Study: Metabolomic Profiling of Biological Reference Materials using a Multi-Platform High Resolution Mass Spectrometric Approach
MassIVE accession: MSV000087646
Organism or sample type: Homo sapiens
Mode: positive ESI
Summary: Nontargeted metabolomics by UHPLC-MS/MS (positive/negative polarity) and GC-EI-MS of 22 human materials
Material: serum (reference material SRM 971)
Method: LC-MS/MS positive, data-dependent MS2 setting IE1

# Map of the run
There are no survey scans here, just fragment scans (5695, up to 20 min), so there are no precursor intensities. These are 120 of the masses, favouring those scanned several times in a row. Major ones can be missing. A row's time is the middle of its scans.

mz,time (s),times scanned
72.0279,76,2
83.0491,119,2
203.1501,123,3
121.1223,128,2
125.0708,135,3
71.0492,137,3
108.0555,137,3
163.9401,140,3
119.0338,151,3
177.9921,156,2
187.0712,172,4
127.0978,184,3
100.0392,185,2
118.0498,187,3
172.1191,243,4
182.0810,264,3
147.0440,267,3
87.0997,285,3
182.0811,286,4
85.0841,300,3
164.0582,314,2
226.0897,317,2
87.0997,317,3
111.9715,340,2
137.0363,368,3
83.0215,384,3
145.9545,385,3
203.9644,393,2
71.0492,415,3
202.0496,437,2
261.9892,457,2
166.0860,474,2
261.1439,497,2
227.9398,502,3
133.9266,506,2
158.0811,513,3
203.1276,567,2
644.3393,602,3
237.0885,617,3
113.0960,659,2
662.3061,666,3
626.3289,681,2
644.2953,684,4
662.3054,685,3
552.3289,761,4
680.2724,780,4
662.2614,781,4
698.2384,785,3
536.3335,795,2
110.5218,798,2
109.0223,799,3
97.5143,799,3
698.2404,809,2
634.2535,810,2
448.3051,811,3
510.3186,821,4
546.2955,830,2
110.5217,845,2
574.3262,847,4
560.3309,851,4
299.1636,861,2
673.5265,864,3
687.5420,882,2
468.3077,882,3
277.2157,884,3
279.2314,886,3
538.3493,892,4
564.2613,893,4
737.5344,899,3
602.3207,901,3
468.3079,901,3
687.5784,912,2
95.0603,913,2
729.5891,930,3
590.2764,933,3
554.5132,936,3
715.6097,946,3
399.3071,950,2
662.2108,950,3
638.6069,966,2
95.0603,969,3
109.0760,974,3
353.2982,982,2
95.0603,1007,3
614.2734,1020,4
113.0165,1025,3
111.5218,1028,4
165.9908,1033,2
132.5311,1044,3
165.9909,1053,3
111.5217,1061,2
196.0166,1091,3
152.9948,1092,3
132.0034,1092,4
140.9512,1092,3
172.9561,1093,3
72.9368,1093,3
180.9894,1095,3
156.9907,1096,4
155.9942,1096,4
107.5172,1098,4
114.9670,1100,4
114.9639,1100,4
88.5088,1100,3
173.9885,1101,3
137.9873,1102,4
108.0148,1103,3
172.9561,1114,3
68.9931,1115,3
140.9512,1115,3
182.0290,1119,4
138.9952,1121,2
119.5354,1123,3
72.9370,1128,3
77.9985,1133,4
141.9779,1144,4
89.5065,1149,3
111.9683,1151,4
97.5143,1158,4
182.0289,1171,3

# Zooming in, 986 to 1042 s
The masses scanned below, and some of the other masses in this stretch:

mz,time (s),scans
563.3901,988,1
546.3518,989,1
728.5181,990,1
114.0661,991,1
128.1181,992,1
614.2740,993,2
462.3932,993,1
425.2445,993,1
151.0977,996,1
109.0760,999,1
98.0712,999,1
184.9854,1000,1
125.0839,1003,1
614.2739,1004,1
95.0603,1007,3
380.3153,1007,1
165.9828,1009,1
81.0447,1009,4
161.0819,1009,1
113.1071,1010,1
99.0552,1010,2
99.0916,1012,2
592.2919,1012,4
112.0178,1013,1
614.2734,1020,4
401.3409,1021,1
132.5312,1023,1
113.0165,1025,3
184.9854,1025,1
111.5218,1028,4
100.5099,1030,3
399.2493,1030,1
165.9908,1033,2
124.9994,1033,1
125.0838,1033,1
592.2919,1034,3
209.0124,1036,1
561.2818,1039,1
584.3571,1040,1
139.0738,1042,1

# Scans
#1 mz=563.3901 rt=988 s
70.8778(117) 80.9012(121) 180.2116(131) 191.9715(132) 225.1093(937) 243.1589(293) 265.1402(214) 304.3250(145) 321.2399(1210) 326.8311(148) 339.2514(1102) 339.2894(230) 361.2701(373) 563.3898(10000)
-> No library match. Ranked ion formulas (unconfirmed): C31H56NaO7+ 0.10.

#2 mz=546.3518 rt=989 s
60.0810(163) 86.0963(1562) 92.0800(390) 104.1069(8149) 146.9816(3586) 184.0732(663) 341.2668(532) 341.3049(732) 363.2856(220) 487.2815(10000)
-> Assigned product ions: 341.3049 C21H41O3+, 146.9816 C2H5NaO4P+, 104.1069 C5H14NO+, 86.0963 C5H12N+. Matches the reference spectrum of LPC 18:0: C26H54NO7P, ion [M+Na]+.

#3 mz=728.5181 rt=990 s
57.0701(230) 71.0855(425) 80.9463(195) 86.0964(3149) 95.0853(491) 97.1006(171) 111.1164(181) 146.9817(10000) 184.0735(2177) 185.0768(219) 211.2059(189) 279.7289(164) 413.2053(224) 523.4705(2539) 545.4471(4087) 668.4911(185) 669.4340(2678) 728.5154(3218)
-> Fragments: 146.9817 C2H5NaO4P+, 95.0853 C7H11+, 86.0964 C5H12N+, 71.0855 C5H11+. C38H76NNaO8P+; most likely C38H76NO8P as [M+Na]+. No structure assigned. Confidence 0.91. Class: Glycerophospholipids.

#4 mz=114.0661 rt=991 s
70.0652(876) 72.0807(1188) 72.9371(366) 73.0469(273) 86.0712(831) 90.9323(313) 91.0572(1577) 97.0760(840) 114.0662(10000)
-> The ion is C4H8N3O+.

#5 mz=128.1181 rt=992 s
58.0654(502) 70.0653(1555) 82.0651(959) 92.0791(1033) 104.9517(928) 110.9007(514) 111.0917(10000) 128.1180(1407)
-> Assigned product ions: 111.0917 C6H11N2+, 82.0651 C5H8N+, 70.0653 C4H8N+. The ion is C6H14N3+. Confidence 1.00.

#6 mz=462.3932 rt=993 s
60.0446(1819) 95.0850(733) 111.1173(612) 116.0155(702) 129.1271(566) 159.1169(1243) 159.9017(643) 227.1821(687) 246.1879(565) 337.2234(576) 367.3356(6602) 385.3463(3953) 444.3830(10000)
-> Assigned product ions: 444.3830 C29H50NO2+, 385.3463 C27H45O+, 367.3356 C27H43+, 159.1169 C12H15+, 95.0850 C7H11+, 60.0446 C2H6NO+. Tentatively CC(=O)NC1CC2C3CCC(C(C)CCCC(C)C)C3(C)CCC2C2(C)CCC(O)CC12O or a related isomer (C29H51NO3, [M+H]+). Confidence 0.52. Class: Steroids and steroid derivatives.
Chance of each structure for C29H51NO3 [M+H]+:
- CC(=O)NC1CC2C3CCC(C(C)CCCC(C)C)C3(C)CCC2C2(C)CCC(O)CC12O, p=0.30
- CC(=O)OC1CCC2(C)C3CCC4(C)C(C(C)CCCC(C)C)CCC4C3CC(O)C2(N)C1, p=0.05
- CC(=O)OC1CCC2(C)C(C1)C(O)C(N)C1C3CCC(C(C)CCCC(C)C)C3(C)CCC12, p=0.03
- other, p=0.62

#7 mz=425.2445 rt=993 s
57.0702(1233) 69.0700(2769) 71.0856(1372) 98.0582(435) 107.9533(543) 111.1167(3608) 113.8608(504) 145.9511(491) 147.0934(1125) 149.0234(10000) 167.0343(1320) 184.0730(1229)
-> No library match. Ranked ion formulas (unconfirmed): C23H38O5P+ 0.82. The first would be C23H37O5P as [M+H]+. Assuming C23H38O5P+: assigned product ions: 111.1167 C8H15+, 71.0856 C5H11+, 69.0700 C5H9+, 57.0702 C4H9+.

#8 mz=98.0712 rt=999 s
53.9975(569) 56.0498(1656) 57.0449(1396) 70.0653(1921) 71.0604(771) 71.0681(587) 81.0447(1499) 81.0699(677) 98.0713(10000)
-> Assigned product ions: 81.0447 C4H5N2+, 56.0498 C3H6N+. The ion is C4H8N3+. Confidence 1.00.

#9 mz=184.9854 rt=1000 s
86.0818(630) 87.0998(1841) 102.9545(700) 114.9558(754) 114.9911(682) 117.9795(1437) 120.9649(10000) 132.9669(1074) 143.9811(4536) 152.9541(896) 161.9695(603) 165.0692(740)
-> Likely inorganic or metal-containing ion. Confidence 0.80.

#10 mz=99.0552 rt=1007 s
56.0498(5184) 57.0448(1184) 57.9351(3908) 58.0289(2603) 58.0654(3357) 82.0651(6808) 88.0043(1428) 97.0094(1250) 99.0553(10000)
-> Assigned product ions: 58.0289 C2H4NO+, 57.0448 C2H5N2+, 56.0498 C3H6N+. Ion formula probably C4H7N2O+.

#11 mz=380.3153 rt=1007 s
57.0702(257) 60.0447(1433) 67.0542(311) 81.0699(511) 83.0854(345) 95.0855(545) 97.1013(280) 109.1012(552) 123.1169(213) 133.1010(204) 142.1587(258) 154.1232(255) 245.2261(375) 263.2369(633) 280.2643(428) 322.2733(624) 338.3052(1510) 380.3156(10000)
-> Assigned ions: 338.3052 C21H40NO2+, 322.2733 C20H36NO2+, 263.2369 C18H31O+, 109.1012 C8H13+, 95.0855 C7H11+, 60.0447 C2H6NO+. The ion is C23H42NO3+. Confidence 0.98.

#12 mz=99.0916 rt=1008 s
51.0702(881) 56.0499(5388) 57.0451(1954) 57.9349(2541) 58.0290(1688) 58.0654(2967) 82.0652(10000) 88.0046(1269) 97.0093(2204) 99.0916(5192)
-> Fragments: 82.0652 C5H8N+, 58.0654 C3H8N+, 56.0499 C3H6N+. C5H11N2+; most likely C5H10N2 as [M+H]+. No structure assigned. Confidence 0.76.

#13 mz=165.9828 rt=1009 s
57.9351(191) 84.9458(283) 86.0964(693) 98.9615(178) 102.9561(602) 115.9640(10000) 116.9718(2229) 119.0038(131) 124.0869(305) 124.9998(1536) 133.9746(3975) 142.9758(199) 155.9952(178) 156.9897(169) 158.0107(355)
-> Likely inorganic or metal-containing ion. Confidence 0.80.

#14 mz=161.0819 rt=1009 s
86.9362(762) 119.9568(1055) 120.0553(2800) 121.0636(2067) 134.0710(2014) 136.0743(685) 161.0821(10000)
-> Fragments: 134.0710 C7H8N3+, 120.0553 C6H6N3+. The ion is C8H9N4+. Confidence 1.00.

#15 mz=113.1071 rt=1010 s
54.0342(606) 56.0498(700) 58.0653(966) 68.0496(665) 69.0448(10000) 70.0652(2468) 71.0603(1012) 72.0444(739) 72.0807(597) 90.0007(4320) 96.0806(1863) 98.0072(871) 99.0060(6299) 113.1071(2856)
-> Fragment formulas: 96.0806 C6H10N+, 71.0603 C3H7N2+, 70.0652 C4H8N+, 69.0448 C3H5N2+, 58.0653 C3H8N+, 56.0498 C3H6N+. C6H13N2+; most likely C6H12N2 as [M+H]+. No structure assigned. Confidence 0.88.

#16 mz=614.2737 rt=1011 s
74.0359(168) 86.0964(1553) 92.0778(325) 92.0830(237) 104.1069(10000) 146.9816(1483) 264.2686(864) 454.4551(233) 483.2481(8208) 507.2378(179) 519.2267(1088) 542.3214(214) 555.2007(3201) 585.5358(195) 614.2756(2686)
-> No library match. No confident formula. Neutral losses: C3H9N to 555.2007. Fragments with one fitting formula: 104.1069 C5H14NO+, 86.0964 C5H12N+. Often a marker: 104.1069 (choline), 86.0964 (leucine or isoleucine immonium); isomers are possible.

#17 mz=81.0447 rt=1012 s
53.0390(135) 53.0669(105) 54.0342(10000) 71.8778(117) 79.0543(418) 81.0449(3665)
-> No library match. Ranked ion formulas (unconfirmed): C4H5N2+ 0.84. The first would be C4H4N2 as [M+H]+. Neutral losses: HCN to 54.0342. Fragments with one fitting formula: 54.0342 C3H4N+.

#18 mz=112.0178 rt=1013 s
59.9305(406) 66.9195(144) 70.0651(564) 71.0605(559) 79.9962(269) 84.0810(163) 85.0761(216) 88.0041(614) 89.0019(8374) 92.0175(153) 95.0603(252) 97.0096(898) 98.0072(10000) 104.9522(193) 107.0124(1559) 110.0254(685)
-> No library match. No confident formula.

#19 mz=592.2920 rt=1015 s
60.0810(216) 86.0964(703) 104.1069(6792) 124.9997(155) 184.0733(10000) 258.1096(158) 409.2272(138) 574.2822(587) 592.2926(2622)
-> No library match. No confident formula. Fragments with one fitting formula: 104.1069 C5H14NO+, 86.0964 C5H12N+. Often a marker: 104.1069 (choline); isomers are possible.

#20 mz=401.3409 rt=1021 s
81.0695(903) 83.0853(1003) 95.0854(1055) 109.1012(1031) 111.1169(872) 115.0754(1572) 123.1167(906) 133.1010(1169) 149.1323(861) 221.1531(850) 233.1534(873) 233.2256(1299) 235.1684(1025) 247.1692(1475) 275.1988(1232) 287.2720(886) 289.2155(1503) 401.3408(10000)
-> Assigned product ions: 289.2155 C19H29O2+, 247.1692 C16H23O2+, 233.2256 C17H29+, 115.0754 C6H11O2+. Formula only (level 4): ion C27H45O2+; adduct uncertain.

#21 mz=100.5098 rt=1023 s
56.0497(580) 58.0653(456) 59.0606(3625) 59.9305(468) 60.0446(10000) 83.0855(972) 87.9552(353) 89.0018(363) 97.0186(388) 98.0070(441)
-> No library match. No confident formula.

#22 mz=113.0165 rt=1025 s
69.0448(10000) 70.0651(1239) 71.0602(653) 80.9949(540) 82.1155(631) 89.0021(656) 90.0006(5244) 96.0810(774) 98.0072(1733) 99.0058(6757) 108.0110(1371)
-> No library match. No confident formula.

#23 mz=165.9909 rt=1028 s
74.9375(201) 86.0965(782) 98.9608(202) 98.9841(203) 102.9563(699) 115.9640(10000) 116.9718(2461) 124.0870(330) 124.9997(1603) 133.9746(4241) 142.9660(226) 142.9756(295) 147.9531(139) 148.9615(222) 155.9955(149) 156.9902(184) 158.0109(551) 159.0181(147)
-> Likely inorganic or metal-containing ion. Confidence 0.80.

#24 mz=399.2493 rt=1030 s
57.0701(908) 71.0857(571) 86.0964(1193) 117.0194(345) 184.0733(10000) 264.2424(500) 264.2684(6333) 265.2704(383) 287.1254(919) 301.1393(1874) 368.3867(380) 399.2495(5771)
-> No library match. No confident formula. Fragments with one fitting formula: 86.0964 C5H12N+, 71.0857 C5H11+, 57.0701 C4H9+.

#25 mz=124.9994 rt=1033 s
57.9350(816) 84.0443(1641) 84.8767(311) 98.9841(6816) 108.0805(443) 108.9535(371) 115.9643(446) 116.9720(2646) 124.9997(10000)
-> Likely inorganic or metal-containing ion. Confidence 0.80.

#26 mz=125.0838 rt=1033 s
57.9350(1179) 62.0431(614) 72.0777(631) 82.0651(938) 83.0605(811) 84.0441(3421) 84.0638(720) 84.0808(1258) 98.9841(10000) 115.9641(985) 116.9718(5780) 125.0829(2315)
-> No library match. No confident formula. Fragments with one fitting formula: 84.0808 C5H10N+, 84.0441 C4H6NO+, 83.0605 C4H7N2+, 82.0651 C5H8N+. Often a marker: 84.0441 (glutamate or glutamine fragment); isomers are possible.

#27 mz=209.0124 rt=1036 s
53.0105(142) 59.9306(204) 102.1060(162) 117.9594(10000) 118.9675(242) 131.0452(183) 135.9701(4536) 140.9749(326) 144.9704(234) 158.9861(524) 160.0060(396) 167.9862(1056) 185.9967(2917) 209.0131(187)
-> Likely inorganic or metal-containing ion. Confidence 0.80.

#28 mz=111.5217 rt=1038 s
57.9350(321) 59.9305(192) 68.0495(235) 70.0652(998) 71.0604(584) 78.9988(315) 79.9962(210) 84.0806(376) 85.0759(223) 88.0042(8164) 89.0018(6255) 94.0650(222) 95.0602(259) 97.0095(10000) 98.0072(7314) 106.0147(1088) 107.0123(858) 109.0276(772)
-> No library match. No confident formula.

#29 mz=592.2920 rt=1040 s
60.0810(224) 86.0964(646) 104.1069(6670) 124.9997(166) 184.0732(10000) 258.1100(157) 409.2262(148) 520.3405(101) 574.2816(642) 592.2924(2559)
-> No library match. Ranked ion formulas (unconfirmed): C31H46NO8S+ 0.11. Fragments with one fitting formula: 104.1069 C5H14NO+, 86.0964 C5H12N+. Often a marker: 104.1069 (choline); isomers are possible.

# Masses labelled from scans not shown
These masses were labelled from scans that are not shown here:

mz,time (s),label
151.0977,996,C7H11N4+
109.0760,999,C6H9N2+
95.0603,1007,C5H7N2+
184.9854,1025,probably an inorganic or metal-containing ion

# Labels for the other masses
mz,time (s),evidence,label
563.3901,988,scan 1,unknown
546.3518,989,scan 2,"putatively LPC 18:0, C26H54NO7P [M+Na]+"
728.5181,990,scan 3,probably C38H76NO8P [M+Na]+
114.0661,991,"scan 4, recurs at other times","probably C4H8N3O+ (perhaps background, or a peak's tail)"
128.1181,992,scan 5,C6H14N3+
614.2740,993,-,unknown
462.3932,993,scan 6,"tentatively CC(=O)NC1CC2C3CCC(C(C)CCCC(C)C)C3(C)CCC2C2(C)CCC(O)CC12O or an isomer, C29H51NO3 [M+H]+"
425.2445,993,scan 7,unknown
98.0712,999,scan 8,C4H8N3+
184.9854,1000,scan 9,probably an inorganic or metal-containing ion
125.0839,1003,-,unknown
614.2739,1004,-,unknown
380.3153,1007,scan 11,C23H42NO3+
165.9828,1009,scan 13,probably an inorganic or metal-containing ion
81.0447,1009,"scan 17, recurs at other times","unknown (perhaps background, or a peak's tail)"
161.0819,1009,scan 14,C8H9N4+
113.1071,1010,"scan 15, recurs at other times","probably C6H12N2 [M+H]+ (perhaps background, or a peak's tail)"
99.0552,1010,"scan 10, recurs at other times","tentatively C4H7N2O+ (perhaps background, or a peak's tail)"
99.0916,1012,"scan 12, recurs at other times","probably C5H10N2 [M+H]+ (perhaps background, or a peak's tail)"
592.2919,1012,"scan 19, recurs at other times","unknown (perhaps background, or a peak's tail)"
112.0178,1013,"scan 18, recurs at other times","unknown (perhaps background, or a peak's tail)"
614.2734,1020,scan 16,unknown
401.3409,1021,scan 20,C27H45O2+
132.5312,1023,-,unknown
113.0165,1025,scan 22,unknown
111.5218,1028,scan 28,unknown
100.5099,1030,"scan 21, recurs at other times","unknown (perhaps background, or a peak's tail)"
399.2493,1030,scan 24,unknown
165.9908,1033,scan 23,probably an inorganic or metal-containing ion
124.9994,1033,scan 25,probably an inorganic or metal-containing ion
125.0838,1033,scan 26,unknown
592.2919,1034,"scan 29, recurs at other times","unknown (perhaps background, or a peak's tail)"
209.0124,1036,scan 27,probably an inorganic or metal-containing ion
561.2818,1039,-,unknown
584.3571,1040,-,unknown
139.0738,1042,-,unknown